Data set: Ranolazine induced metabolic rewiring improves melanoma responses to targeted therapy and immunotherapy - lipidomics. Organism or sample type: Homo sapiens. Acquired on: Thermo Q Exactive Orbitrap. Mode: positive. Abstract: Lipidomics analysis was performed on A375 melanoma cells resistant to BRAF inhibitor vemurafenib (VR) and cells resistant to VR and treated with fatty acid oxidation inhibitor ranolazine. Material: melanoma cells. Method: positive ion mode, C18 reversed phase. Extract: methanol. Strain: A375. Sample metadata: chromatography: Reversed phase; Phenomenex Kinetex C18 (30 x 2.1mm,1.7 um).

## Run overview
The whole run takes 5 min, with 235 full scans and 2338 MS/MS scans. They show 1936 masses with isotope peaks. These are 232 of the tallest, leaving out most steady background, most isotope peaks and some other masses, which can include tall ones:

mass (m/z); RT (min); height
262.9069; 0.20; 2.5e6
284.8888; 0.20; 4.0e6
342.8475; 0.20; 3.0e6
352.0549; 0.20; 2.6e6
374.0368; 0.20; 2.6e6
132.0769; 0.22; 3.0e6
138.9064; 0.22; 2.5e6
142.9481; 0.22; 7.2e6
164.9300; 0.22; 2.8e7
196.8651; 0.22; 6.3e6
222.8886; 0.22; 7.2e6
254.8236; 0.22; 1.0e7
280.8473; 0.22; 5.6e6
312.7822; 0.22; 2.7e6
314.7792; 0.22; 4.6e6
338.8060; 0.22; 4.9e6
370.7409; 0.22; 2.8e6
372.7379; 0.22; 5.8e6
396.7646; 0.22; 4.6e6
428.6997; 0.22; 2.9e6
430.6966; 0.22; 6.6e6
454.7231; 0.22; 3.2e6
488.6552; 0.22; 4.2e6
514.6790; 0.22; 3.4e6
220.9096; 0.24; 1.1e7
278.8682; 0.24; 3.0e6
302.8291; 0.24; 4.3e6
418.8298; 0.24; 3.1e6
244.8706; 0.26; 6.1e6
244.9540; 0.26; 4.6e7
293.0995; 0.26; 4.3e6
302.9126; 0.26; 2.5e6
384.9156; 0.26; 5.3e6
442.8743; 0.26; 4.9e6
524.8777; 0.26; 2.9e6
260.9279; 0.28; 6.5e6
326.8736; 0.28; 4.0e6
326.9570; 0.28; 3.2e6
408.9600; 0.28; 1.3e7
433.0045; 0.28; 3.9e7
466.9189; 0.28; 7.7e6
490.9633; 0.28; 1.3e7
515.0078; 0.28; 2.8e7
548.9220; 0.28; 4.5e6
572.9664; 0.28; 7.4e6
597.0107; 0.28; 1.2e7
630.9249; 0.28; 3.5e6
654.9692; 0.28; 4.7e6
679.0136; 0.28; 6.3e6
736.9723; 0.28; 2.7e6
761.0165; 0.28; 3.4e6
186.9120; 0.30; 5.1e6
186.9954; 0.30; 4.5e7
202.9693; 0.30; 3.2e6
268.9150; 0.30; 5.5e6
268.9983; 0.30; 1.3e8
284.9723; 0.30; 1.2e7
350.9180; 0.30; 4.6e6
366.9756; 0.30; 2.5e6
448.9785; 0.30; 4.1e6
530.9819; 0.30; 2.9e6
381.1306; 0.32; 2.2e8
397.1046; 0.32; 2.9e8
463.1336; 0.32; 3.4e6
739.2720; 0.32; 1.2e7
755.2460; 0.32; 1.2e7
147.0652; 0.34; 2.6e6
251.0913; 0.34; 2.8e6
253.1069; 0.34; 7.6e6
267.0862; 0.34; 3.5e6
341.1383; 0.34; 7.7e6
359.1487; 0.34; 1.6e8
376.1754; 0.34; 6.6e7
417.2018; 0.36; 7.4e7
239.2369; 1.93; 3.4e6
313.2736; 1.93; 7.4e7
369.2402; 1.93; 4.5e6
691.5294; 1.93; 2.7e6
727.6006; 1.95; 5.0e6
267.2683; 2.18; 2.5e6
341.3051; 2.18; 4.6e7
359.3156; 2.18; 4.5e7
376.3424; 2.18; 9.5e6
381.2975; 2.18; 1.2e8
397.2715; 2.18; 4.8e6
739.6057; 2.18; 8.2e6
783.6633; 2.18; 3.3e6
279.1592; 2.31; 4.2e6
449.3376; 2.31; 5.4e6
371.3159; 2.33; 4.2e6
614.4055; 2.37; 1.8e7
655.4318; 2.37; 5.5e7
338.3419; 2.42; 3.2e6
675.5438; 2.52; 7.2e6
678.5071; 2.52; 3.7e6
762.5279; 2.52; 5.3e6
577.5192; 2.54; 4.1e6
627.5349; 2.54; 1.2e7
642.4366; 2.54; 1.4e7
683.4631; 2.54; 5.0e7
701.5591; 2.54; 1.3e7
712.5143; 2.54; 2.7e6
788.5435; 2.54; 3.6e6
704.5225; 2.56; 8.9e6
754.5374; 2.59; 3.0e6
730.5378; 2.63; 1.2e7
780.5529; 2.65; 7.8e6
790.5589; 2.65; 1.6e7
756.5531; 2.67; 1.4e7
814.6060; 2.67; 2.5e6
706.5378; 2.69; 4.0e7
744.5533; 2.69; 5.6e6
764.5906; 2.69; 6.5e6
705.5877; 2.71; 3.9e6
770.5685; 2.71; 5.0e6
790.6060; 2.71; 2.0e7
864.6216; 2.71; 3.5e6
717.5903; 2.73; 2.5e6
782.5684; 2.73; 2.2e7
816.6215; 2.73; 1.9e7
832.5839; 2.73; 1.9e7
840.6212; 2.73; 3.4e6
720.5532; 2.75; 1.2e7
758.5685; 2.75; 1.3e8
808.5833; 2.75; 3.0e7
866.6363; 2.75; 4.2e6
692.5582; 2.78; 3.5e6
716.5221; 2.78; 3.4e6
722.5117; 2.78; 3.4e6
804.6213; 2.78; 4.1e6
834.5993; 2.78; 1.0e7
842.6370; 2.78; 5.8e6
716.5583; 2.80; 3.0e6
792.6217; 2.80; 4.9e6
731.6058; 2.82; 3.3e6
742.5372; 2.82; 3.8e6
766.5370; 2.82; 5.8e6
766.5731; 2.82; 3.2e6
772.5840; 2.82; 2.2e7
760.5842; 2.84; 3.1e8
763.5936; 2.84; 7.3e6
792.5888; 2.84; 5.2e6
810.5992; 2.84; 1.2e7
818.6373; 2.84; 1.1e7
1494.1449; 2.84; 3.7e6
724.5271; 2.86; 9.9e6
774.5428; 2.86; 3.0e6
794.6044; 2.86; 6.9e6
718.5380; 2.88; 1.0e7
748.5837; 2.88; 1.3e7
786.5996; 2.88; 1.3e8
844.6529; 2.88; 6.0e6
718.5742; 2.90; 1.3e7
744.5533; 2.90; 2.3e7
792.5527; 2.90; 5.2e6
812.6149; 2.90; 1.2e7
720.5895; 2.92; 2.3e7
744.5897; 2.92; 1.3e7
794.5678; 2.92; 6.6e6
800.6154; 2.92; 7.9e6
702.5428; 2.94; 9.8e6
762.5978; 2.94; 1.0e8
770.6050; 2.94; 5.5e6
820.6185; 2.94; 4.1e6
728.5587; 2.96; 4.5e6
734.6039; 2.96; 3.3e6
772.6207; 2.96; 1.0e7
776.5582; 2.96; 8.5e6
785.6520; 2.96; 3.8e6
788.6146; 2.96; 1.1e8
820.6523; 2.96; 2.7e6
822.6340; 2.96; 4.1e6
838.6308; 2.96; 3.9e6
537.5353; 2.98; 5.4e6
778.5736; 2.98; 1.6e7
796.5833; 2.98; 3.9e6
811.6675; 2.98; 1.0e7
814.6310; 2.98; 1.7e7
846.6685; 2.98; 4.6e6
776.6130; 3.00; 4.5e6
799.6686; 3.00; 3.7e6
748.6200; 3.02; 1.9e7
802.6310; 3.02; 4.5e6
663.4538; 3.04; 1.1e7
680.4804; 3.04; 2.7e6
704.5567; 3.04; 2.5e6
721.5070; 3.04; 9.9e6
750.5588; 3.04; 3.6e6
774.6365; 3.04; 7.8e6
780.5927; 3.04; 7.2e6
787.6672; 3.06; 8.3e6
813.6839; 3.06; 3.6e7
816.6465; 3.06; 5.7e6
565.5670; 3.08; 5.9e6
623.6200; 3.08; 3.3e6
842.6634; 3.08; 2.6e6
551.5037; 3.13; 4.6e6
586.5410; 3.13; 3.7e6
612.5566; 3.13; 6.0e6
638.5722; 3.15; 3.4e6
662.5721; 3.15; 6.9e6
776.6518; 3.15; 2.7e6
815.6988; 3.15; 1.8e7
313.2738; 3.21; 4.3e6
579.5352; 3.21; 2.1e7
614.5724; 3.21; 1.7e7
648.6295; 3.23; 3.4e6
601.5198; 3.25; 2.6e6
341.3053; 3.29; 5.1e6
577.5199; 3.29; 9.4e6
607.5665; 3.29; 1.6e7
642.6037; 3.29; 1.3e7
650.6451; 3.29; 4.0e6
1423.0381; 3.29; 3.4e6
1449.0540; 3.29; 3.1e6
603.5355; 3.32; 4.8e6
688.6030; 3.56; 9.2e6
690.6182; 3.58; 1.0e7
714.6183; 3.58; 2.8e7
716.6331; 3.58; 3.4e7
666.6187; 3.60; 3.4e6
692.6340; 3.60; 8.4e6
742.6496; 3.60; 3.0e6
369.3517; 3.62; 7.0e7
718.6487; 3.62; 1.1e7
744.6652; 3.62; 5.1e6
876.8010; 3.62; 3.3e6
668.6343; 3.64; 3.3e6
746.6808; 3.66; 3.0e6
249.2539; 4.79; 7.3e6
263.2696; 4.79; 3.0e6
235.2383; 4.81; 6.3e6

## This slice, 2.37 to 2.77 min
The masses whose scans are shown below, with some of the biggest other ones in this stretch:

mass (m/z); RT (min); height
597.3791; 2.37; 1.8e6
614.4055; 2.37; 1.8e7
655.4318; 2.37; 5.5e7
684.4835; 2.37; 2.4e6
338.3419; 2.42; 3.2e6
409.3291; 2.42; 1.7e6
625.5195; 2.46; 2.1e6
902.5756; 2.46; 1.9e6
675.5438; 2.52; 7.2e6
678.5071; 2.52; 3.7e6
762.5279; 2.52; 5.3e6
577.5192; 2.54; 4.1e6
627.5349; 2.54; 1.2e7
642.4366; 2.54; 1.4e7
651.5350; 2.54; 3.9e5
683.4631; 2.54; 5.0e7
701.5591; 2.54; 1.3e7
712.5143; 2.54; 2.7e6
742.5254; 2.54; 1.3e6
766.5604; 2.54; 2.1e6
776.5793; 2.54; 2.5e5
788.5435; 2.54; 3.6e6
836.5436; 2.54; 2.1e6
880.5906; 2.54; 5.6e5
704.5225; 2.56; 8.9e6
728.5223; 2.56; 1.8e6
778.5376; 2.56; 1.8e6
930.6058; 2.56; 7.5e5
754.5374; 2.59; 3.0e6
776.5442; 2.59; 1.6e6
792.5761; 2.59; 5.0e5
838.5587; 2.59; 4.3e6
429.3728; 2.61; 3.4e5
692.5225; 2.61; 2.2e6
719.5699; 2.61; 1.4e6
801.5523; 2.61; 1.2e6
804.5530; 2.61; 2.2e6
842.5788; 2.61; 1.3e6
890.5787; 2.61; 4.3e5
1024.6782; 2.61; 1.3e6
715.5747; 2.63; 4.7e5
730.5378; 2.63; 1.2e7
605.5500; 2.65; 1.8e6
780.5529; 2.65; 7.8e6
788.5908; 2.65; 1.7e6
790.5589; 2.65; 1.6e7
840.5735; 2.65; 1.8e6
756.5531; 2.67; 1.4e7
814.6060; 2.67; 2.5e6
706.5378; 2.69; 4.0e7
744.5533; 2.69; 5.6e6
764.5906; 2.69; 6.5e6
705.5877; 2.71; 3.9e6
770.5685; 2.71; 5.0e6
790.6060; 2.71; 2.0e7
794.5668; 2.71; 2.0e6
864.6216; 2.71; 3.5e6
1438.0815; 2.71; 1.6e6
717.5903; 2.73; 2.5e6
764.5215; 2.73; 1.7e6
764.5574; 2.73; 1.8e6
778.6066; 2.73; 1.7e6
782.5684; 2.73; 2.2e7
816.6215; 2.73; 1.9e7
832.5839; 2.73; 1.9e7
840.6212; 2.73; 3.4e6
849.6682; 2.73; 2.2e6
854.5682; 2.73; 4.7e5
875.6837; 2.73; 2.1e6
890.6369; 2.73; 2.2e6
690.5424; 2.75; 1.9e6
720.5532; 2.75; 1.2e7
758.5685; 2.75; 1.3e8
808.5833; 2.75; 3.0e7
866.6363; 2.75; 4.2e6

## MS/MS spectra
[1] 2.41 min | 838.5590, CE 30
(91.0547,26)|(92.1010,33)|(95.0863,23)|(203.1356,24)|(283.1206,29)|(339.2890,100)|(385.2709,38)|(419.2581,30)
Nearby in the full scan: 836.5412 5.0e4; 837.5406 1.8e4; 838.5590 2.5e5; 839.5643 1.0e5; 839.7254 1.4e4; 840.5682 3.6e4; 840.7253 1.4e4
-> Ion formula C46H81NO10P+; adduct and structure open.

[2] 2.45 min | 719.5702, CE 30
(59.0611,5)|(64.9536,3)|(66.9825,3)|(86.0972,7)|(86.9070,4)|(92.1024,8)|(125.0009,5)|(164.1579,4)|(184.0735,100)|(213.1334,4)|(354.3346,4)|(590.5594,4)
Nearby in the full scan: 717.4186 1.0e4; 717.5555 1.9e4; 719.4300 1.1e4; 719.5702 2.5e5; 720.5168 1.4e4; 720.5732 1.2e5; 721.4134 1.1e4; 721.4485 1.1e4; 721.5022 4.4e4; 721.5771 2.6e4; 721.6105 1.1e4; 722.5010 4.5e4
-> C39H80N2O7P+; most likely C39H79N2O7P as [M+H]+. No structure assigned.
Fragment ions: 184.0735 = C5H15NO4P+ | 125.0009 = C2H6O4P+ | 86.0972 = C5H12N+ | 59.0611 = C2H7N2+

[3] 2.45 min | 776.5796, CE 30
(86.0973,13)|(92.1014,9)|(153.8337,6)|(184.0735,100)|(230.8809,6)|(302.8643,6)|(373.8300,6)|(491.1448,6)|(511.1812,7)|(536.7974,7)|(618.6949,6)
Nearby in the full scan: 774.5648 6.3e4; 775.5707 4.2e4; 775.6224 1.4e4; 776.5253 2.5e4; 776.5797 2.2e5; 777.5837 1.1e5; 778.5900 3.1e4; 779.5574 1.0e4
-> A weak lead: PC 34:1;O, C42H82NO9P, [M+H]+.
Fragment ions: 184.0735 = C5H15NO4P+ | 86.0973 = C5H12N+

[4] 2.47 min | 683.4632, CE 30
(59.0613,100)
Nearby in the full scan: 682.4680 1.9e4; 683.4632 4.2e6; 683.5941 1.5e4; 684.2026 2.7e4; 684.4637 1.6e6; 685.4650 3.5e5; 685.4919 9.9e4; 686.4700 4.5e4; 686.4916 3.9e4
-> Best ion formula, uncertain: C40H63N2O7+. This ion alone may not settle the call.
Fragment ions: 59.0613 = C2H7N2+

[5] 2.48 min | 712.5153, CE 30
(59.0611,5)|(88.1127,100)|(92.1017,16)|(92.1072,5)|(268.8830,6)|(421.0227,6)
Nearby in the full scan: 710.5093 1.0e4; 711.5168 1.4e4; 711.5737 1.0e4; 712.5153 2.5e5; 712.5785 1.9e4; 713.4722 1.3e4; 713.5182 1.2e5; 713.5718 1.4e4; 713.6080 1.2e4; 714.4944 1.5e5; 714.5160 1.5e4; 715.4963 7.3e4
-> Formula candidates: C43H70NO7+ 0.23. Fragments with one fitting formula: 88.1127 C5H14N+.

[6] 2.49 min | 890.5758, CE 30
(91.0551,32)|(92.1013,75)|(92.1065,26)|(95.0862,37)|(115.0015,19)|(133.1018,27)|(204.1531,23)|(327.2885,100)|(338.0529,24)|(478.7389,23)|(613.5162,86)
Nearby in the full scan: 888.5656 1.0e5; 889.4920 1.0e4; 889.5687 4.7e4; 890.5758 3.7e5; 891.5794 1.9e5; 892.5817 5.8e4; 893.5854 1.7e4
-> Best ion formula, uncertain: C46H85NO13P+.

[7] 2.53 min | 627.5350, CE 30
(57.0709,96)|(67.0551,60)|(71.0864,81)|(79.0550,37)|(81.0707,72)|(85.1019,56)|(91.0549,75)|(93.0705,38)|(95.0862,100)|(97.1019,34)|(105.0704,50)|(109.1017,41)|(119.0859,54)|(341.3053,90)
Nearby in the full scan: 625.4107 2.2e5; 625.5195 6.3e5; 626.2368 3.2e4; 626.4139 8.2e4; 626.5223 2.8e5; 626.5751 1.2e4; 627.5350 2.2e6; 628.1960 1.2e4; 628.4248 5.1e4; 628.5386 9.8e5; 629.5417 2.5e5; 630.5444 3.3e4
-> Best ion formula, uncertain: C41H71O4+.
Fragment ions: 119.0859 = C9H11+ | 109.1017 = C8H13+ | 105.0704 = C8H9+ | 97.1019 = C7H13+ | 95.0862 = C7H11+ | 93.0705 = C7H9+ | 91.0549 = C7H7+ | 85.1019 = C6H13+ | 81.0707 = C6H9+ | 79.0550 = C6H7+ | 71.0864 = C5H11+ | 67.0551 = C5H7+ | 57.0709 = C4H9+

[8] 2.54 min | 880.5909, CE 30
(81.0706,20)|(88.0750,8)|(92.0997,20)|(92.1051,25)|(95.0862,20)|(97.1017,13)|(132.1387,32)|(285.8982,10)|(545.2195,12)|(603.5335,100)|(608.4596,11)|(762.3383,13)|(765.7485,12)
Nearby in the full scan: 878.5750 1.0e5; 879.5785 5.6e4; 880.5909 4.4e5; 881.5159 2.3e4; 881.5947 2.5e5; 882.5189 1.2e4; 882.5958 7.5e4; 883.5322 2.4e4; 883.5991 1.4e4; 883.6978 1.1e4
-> Best ion formula, uncertain: C45H87NO13P+.

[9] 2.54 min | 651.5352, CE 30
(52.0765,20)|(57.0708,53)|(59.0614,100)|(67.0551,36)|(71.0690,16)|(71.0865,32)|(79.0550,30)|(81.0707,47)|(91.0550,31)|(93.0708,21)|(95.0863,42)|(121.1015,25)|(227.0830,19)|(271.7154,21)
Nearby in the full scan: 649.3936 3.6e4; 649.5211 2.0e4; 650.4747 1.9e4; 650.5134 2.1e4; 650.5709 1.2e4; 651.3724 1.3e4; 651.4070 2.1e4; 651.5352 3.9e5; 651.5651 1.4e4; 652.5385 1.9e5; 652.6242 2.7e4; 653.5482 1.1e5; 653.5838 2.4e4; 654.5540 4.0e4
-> Best ion formula, uncertain: C43H71O4+. The call may need more than this one scan.
Fragment ions: 121.1015 = C9H13+ | 95.0863 = C7H11+ | 93.0708 = C7H9+ | 91.0550 = C7H7+ | 81.0707 = C6H9+ | 79.0550 = C6H7+ | 71.0865 = C5H11+ | 67.0551 = C5H7+ | 57.0708 = C4H9+

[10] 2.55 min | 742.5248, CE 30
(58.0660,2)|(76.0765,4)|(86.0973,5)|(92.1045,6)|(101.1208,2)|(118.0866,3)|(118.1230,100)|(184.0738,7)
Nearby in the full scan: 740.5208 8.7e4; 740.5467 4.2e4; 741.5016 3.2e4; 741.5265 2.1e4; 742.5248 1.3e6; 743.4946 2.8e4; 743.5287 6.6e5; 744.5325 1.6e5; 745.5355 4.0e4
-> Formula candidates: C44H72NO8+ 0.68; C37H77NO11P+ 0.28. If right, neutral C44H71NO8, [M+H]+. If C44H72NO8+: fragments: 118.1230 C6H16NO+, 86.0973 C5H12N+.

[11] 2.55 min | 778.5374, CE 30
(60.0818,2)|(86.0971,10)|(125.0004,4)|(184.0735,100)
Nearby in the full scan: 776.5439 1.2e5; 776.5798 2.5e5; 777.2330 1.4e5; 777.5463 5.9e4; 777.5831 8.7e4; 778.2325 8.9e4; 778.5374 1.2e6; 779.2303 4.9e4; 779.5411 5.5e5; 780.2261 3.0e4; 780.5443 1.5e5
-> Ion formula C42H78NNaO8P+; adduct and structure open. This ion alone may not settle the call.
Fragment ions: 86.0971 = C5H12N+

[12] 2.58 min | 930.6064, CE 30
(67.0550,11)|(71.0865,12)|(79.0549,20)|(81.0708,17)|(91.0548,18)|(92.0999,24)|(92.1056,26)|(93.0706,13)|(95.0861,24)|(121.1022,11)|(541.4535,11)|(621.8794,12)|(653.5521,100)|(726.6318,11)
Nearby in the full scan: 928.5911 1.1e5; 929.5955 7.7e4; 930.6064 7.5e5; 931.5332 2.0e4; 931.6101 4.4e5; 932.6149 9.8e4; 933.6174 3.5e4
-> phosphatidylinositol; PI 40:5; C49H85O13P; [M+NH4]+.
Fragment ions: 541.4535 = C35H59NO3+• | 121.1022 = C9H13+ | 95.0861 = C7H11+ | 93.0706 = C7H9+ | 91.0548 = C7H7+ | 81.0708 = C6H9+ | 79.0549 = C6H7+ | 71.0865 = C5H11+ | 67.0550 = C5H7+

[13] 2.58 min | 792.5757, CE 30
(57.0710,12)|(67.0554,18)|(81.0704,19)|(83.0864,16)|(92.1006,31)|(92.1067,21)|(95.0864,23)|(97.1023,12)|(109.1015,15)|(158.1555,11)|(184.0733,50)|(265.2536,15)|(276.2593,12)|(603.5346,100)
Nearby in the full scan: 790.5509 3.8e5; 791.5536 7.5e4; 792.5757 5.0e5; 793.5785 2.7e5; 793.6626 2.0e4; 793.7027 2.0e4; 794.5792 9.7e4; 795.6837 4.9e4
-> Ion formula C42H83NO10P+; adduct and structure open.
Fragment ions: 265.2536 = C18H33O+ | 158.1555 = C9H20NO+ | 109.1015 = C8H13+ | 97.1023 = C7H13+ | 95.0864 = C7H11+ | 83.0864 = C6H11+ | 81.0704 = C6H9+ | 67.0554 = C5H7+ | 57.0710 = C4H9+

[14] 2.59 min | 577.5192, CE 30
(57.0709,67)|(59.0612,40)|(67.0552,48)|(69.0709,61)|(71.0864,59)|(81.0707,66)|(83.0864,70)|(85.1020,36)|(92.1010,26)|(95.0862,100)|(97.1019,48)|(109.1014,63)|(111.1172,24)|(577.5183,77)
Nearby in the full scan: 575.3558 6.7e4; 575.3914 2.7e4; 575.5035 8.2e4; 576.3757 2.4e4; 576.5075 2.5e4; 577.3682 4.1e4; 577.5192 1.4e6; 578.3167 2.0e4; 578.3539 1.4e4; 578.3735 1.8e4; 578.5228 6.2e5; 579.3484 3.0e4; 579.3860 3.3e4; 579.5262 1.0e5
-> Fragments with one fitting formula: 111.1172 C8H15+, 109.1014 C8H13+, 97.1019 C7H13+, 95.0862 C7H11+, 85.1020 C6H13+, 83.0864 C6H11+, 81.0707 C6H9+, 71.0864 C5H11+, 69.0709 C5H9+, 67.0552 C5H7+, 59.0612 C2H7N2+.

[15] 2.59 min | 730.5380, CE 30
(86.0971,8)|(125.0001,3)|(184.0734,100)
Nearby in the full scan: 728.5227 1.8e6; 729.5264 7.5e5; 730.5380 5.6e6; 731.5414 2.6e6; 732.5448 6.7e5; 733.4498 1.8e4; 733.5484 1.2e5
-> Ion formula C40H77NO8P+; adduct and structure open. Likely class: Glycerophospholipids.
Fragment ions: 184.0734 = C5H15NO4P+ | 86.0971 = C5H12N+

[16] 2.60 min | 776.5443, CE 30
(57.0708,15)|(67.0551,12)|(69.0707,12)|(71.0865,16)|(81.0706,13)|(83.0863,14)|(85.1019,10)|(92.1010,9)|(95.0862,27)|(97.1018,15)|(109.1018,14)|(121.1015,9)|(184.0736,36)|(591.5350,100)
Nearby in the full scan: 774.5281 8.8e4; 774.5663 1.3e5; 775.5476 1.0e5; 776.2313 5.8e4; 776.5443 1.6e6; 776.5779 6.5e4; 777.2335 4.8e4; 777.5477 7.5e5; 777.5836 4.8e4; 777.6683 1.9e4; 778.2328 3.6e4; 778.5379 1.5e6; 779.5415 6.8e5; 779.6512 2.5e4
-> [M+H]+ of PS 35:1, C41H78NO10P (rule-based lipid annotation).
Fragment ions: 121.1015 = C9H13+ | 109.1018 = C8H13+ | 97.1018 = C7H13+ | 95.0862 = C7H11+ | 85.1019 = C6H13+ | 83.0863 = C6H11+ | 81.0706 = C6H9+ | 71.0865 = C5H11+ | 69.0707 = C5H9+ | 67.0551 = C5H7+ | 57.0708 = C4H9+

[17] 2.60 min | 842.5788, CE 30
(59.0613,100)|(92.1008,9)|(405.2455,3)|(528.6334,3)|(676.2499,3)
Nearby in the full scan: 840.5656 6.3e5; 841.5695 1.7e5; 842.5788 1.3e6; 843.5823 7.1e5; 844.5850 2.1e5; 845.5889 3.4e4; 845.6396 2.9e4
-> Best ion formula, uncertain: C50H76N5O6+. This ion alone may not settle the call.
Fragment ions: 59.0613 = C2H7N2+

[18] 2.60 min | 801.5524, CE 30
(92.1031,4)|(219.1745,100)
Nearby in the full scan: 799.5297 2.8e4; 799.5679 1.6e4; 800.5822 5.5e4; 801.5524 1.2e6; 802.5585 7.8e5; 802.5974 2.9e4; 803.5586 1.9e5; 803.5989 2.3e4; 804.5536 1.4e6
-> [M+NH4]+ of C48H69N3O6, probably Irganox 3114, CC(C)(C)c1cc(Cn2c(=O)n(Cc3cc(C(C)(C)C)c(O)c(C(C)(C)C)c3)c(=O)n(Cc3cc(C(C)(C)C)c(O)c(C(C)(C)C)c3)c2=O)cc(C(C)(C)C)c1O. This scan alone may not settle the call.
Ranked candidates for C48H69N3O6 [M+NH4]+: Irganox 3114, CC(C)(C)c1cc(Cn2c(=O)n(Cc3cc(C(C)(C)C)c(O)c(C(C)(C)C)c3)c(=O)n(Cc3cc(C(C)(C)C)c(O)c(C(C)(C)C)c3)c2=O)cc(C(C)(C)C)c1O (0.76) | something else (0.24)
Fragment ions: 219.1745 = C13H21N3+•

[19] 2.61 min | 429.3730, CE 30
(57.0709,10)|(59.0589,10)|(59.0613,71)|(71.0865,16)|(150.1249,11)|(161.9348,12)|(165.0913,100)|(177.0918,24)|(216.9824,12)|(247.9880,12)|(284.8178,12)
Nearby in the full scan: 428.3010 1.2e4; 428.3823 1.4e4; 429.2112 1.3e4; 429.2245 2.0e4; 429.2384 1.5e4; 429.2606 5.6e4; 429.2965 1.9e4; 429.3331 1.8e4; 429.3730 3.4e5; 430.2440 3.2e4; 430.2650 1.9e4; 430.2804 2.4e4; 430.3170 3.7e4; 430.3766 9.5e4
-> Best ion formula, uncertain: C29H49O2+.
Fragment ions: 177.0918 = C11H13O2+ | 165.0913 = C10H13O2+ | 71.0865 = C5H11+ | 57.0709 = C4H9+

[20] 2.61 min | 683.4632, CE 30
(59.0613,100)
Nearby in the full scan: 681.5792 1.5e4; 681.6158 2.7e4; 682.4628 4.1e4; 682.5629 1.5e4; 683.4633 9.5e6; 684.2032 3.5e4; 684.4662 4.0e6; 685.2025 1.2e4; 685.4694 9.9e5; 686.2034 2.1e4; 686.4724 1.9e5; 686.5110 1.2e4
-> Ion formula C40H63N2O7+; adduct and structure open. This ion alone may not settle the call.
Fragment ions: 59.0613 = C2H7N2+

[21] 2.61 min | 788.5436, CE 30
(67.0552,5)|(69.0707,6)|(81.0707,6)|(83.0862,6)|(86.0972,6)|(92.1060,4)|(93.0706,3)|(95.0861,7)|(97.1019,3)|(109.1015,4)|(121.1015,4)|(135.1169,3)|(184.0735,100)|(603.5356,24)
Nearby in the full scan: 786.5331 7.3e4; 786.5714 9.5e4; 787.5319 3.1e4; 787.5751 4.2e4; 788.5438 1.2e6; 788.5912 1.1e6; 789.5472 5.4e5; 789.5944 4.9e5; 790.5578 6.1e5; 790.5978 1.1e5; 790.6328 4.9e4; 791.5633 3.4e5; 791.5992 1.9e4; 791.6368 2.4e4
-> C42H79NO10P+; most likely C42H78NO10P as [M+H]+. No structure assigned.
Fragment ions: 603.5356 = C39H71O4+ | 184.0735 = C5H15NO4P+ | 109.1015 = C8H13+ | 95.0861 = C7H11+ | 86.0972 = C5H12N+ | 83.0862 = C6H11+ | 81.0707 = C6H9+ | 69.0707 = C5H9+ | 67.0552 = C5H7+

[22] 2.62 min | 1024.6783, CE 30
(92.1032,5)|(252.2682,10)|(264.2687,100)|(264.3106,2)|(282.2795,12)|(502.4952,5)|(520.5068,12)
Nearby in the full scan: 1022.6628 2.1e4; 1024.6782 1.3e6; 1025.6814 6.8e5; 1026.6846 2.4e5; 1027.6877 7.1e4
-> Ion formula C52H98NO18+; adduct and structure open. This scan alone may not settle the call.

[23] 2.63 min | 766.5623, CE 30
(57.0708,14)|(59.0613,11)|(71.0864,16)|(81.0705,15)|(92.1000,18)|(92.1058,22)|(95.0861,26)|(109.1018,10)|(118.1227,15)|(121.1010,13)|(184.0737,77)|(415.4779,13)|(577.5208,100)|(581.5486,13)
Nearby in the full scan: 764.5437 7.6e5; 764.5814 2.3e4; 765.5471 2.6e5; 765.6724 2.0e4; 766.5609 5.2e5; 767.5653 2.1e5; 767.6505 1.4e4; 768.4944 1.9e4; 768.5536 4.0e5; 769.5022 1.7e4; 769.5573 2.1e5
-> Precursor ion composition C40H81NO10P+; no structure assigned.
Fragment ions: 577.5208 = C37H69O4+ | 184.0737 = C5H15NO4P+ | 121.1010 = C9H13+ | 118.1227 = C6H16NO+ | 109.1018 = C8H13+ | 95.0861 = C7H11+ | 81.0705 = C6H9+ | 71.0864 = C5H11+ | 57.0708 = C4H9+

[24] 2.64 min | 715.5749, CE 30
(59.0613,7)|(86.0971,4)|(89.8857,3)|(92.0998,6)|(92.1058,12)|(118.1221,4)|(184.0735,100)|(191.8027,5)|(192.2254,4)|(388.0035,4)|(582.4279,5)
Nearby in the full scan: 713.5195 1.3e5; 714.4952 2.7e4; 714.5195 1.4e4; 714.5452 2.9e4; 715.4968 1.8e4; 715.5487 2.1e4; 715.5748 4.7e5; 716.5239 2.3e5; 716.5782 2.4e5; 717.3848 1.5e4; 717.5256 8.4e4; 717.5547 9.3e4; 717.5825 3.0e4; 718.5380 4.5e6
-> SM 35:2;O2, C40H79N2O6P, [M+H]+; sphingomyelin by its class-specific fragments. Only the total of carbons and double bonds is known.
Fragment ions: 184.0735 = C5H15NO4P+ | 86.0971 = C5H12N+ | 59.0613 = C2H7N2+

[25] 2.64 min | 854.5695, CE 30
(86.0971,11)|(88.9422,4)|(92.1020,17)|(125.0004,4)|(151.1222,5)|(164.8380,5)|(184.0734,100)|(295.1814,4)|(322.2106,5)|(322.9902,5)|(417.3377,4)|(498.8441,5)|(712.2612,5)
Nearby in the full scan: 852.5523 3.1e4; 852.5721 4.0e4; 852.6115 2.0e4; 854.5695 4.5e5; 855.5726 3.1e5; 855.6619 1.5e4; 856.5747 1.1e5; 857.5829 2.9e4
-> Fragments are those of a phosphatidylcholine. Mass fits PC 42:10, C50H80NO8P, as [M+H]+.
Fragment ions: 417.3377 = C27H45O3+ | 184.0734 = C5H15NO4P+ | 125.0004 = C2H6O4P+ | 86.0971 = C5H12N+

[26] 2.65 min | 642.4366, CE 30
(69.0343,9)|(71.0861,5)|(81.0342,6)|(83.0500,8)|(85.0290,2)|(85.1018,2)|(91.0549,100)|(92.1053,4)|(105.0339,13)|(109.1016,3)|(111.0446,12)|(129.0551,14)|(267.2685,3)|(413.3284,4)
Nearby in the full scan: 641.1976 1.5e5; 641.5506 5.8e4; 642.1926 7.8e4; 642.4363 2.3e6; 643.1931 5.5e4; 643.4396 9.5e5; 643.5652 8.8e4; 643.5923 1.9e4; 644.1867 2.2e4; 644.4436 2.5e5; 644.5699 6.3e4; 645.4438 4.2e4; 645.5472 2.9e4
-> C38H60NO7+; most likely C38H56O7 as [M+NH4]+. No structure assigned.
Ranked candidates for C38H56O7 [M+NH4]+: CCCCCCCCCCCCCCCCCC(=O)OCC(O)C1OC(c2ccccc2)OC2COC(c3ccccc3)OC21 (0.11) | CC(C)CCCCCCCCCCCCCCC(=O)OCC(O)C1OC(c2ccccc2)OC2COC(c3ccccc3)OC21 (0.04) | something else (0.85)
Fragment ions: 413.3284 = C24H45O5+ | 129.0551 = C6H9O3+ | 111.0446 = C6H7O2+ | 105.0339 = C7H5O+ | 91.0549 = C7H7+ | 83.0500 = C5H7O+ | 81.0342 = C5H5O+ | 71.0861 = C5H11+ | 69.0343 = C4H5O+

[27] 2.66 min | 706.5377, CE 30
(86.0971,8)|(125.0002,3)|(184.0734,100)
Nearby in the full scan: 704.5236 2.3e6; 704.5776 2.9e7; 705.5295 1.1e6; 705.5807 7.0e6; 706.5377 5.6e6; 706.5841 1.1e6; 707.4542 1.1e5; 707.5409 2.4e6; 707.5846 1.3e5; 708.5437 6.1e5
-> Level 3: PC 30:0 | C38H76NO8P | [M+H]+. Sum composition; the individual chains are not resolved.
Fragment ions: 184.0734 = C5H15NO4P+ | 86.0971 = C5H12N+

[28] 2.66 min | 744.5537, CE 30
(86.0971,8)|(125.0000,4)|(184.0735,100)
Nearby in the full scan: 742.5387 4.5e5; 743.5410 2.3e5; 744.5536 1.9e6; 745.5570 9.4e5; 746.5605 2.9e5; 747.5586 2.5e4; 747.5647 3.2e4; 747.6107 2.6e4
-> Ion formula C41H79NO8P+; adduct and structure open.
Fragment ions: 184.0735 = C5H15NO4P+ | 86.0971 = C5H12N+

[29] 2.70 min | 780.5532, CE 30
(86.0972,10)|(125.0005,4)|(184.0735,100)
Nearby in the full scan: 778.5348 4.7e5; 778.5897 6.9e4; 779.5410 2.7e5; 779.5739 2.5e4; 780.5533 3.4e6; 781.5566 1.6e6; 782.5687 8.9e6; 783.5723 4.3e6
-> Fragments are those of a phosphatidylcholine. Mass fits PC 36:5, C44H78NO8P, as [M+H]+.
Fragment ions: 184.0735 = C5H15NO4P+ | 86.0972 = C5H12N+

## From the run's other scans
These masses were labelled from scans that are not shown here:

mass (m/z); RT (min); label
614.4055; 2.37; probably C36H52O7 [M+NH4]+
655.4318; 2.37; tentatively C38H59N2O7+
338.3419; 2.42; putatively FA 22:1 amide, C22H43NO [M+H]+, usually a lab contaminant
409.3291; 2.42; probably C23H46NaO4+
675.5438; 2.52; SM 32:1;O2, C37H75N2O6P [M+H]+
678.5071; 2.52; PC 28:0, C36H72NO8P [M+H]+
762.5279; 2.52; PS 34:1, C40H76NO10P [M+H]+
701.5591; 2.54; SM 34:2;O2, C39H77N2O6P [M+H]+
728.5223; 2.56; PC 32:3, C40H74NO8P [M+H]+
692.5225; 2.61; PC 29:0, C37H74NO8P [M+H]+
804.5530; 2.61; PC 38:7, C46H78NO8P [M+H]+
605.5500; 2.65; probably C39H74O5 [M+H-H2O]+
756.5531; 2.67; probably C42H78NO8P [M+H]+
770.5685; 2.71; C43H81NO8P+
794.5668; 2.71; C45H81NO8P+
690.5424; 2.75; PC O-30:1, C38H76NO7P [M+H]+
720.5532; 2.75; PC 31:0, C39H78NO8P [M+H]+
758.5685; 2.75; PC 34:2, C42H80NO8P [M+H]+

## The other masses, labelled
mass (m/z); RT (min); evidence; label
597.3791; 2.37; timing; probably [M+H]+ of the molecule that gives 614.4055 (C36H52O7)
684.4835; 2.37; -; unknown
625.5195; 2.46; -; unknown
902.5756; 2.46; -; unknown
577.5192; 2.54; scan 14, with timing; probably an in-source fragment of the molecule that gives 766.5604 (C40H81NO10P+)
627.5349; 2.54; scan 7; tentatively C41H71O4+
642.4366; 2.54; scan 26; probably C38H56O7 [M+NH4]+
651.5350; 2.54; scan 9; tentatively C43H71O4+
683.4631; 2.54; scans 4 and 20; tentatively C40H63N2O7+
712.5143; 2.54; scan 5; unknown
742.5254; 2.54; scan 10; unknown
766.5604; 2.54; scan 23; C40H81NO10P+
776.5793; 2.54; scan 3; tentatively PC 34:1;O, C42H82NO9P [M+H]+
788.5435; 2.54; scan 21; probably C42H78NO10P [M+H]+
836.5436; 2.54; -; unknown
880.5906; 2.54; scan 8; tentatively C45H87NO13P+
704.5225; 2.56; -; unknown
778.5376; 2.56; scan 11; probably C42H78NNaO8P+
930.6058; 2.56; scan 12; PI 40:5, C49H85O13P [M+NH4]+
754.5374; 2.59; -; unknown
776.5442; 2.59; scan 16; PS 35:1, C41H78NO10P [M+H]+
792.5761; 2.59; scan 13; C42H83NO10P+
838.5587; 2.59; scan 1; probably C46H81NO10P+
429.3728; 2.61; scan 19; tentatively C29H49O2+
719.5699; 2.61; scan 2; probably C39H79N2O7P [M+H]+
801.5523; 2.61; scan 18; likely Irganox 3114, C48H69N3O6 [M+NH4]+, usually a lab contaminant
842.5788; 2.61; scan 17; tentatively C50H76N5O6+
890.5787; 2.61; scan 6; tentatively C46H85NO13P+
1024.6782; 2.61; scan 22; probably C52H98NO18+
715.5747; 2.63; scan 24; SM 35:2;O2, C40H79N2O6P [M+H]+
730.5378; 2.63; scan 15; C40H77NO8P+
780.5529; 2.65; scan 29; PC 36:5, C44H78NO8P [M+H]+
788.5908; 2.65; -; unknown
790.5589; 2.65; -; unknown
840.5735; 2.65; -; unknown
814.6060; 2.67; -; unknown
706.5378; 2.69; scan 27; PC 30:0, C38H76NO8P [M+H]+
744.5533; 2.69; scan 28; C41H79NO8P+
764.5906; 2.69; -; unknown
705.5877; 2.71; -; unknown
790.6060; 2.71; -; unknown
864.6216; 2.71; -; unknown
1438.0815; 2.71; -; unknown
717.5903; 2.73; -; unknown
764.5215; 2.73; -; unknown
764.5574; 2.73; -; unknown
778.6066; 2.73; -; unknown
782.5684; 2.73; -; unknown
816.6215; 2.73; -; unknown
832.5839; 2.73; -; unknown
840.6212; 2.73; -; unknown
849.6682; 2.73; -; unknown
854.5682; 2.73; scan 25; PC 42:10, C50H80NO8P [M+H]+
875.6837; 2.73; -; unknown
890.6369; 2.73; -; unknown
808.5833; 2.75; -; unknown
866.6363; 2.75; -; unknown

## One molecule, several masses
- At 2.37 min, 2 masses probably come from one molecule, C36H52O7: 614.4055 [M+NH4]+ and 597.3791 [M+H]+.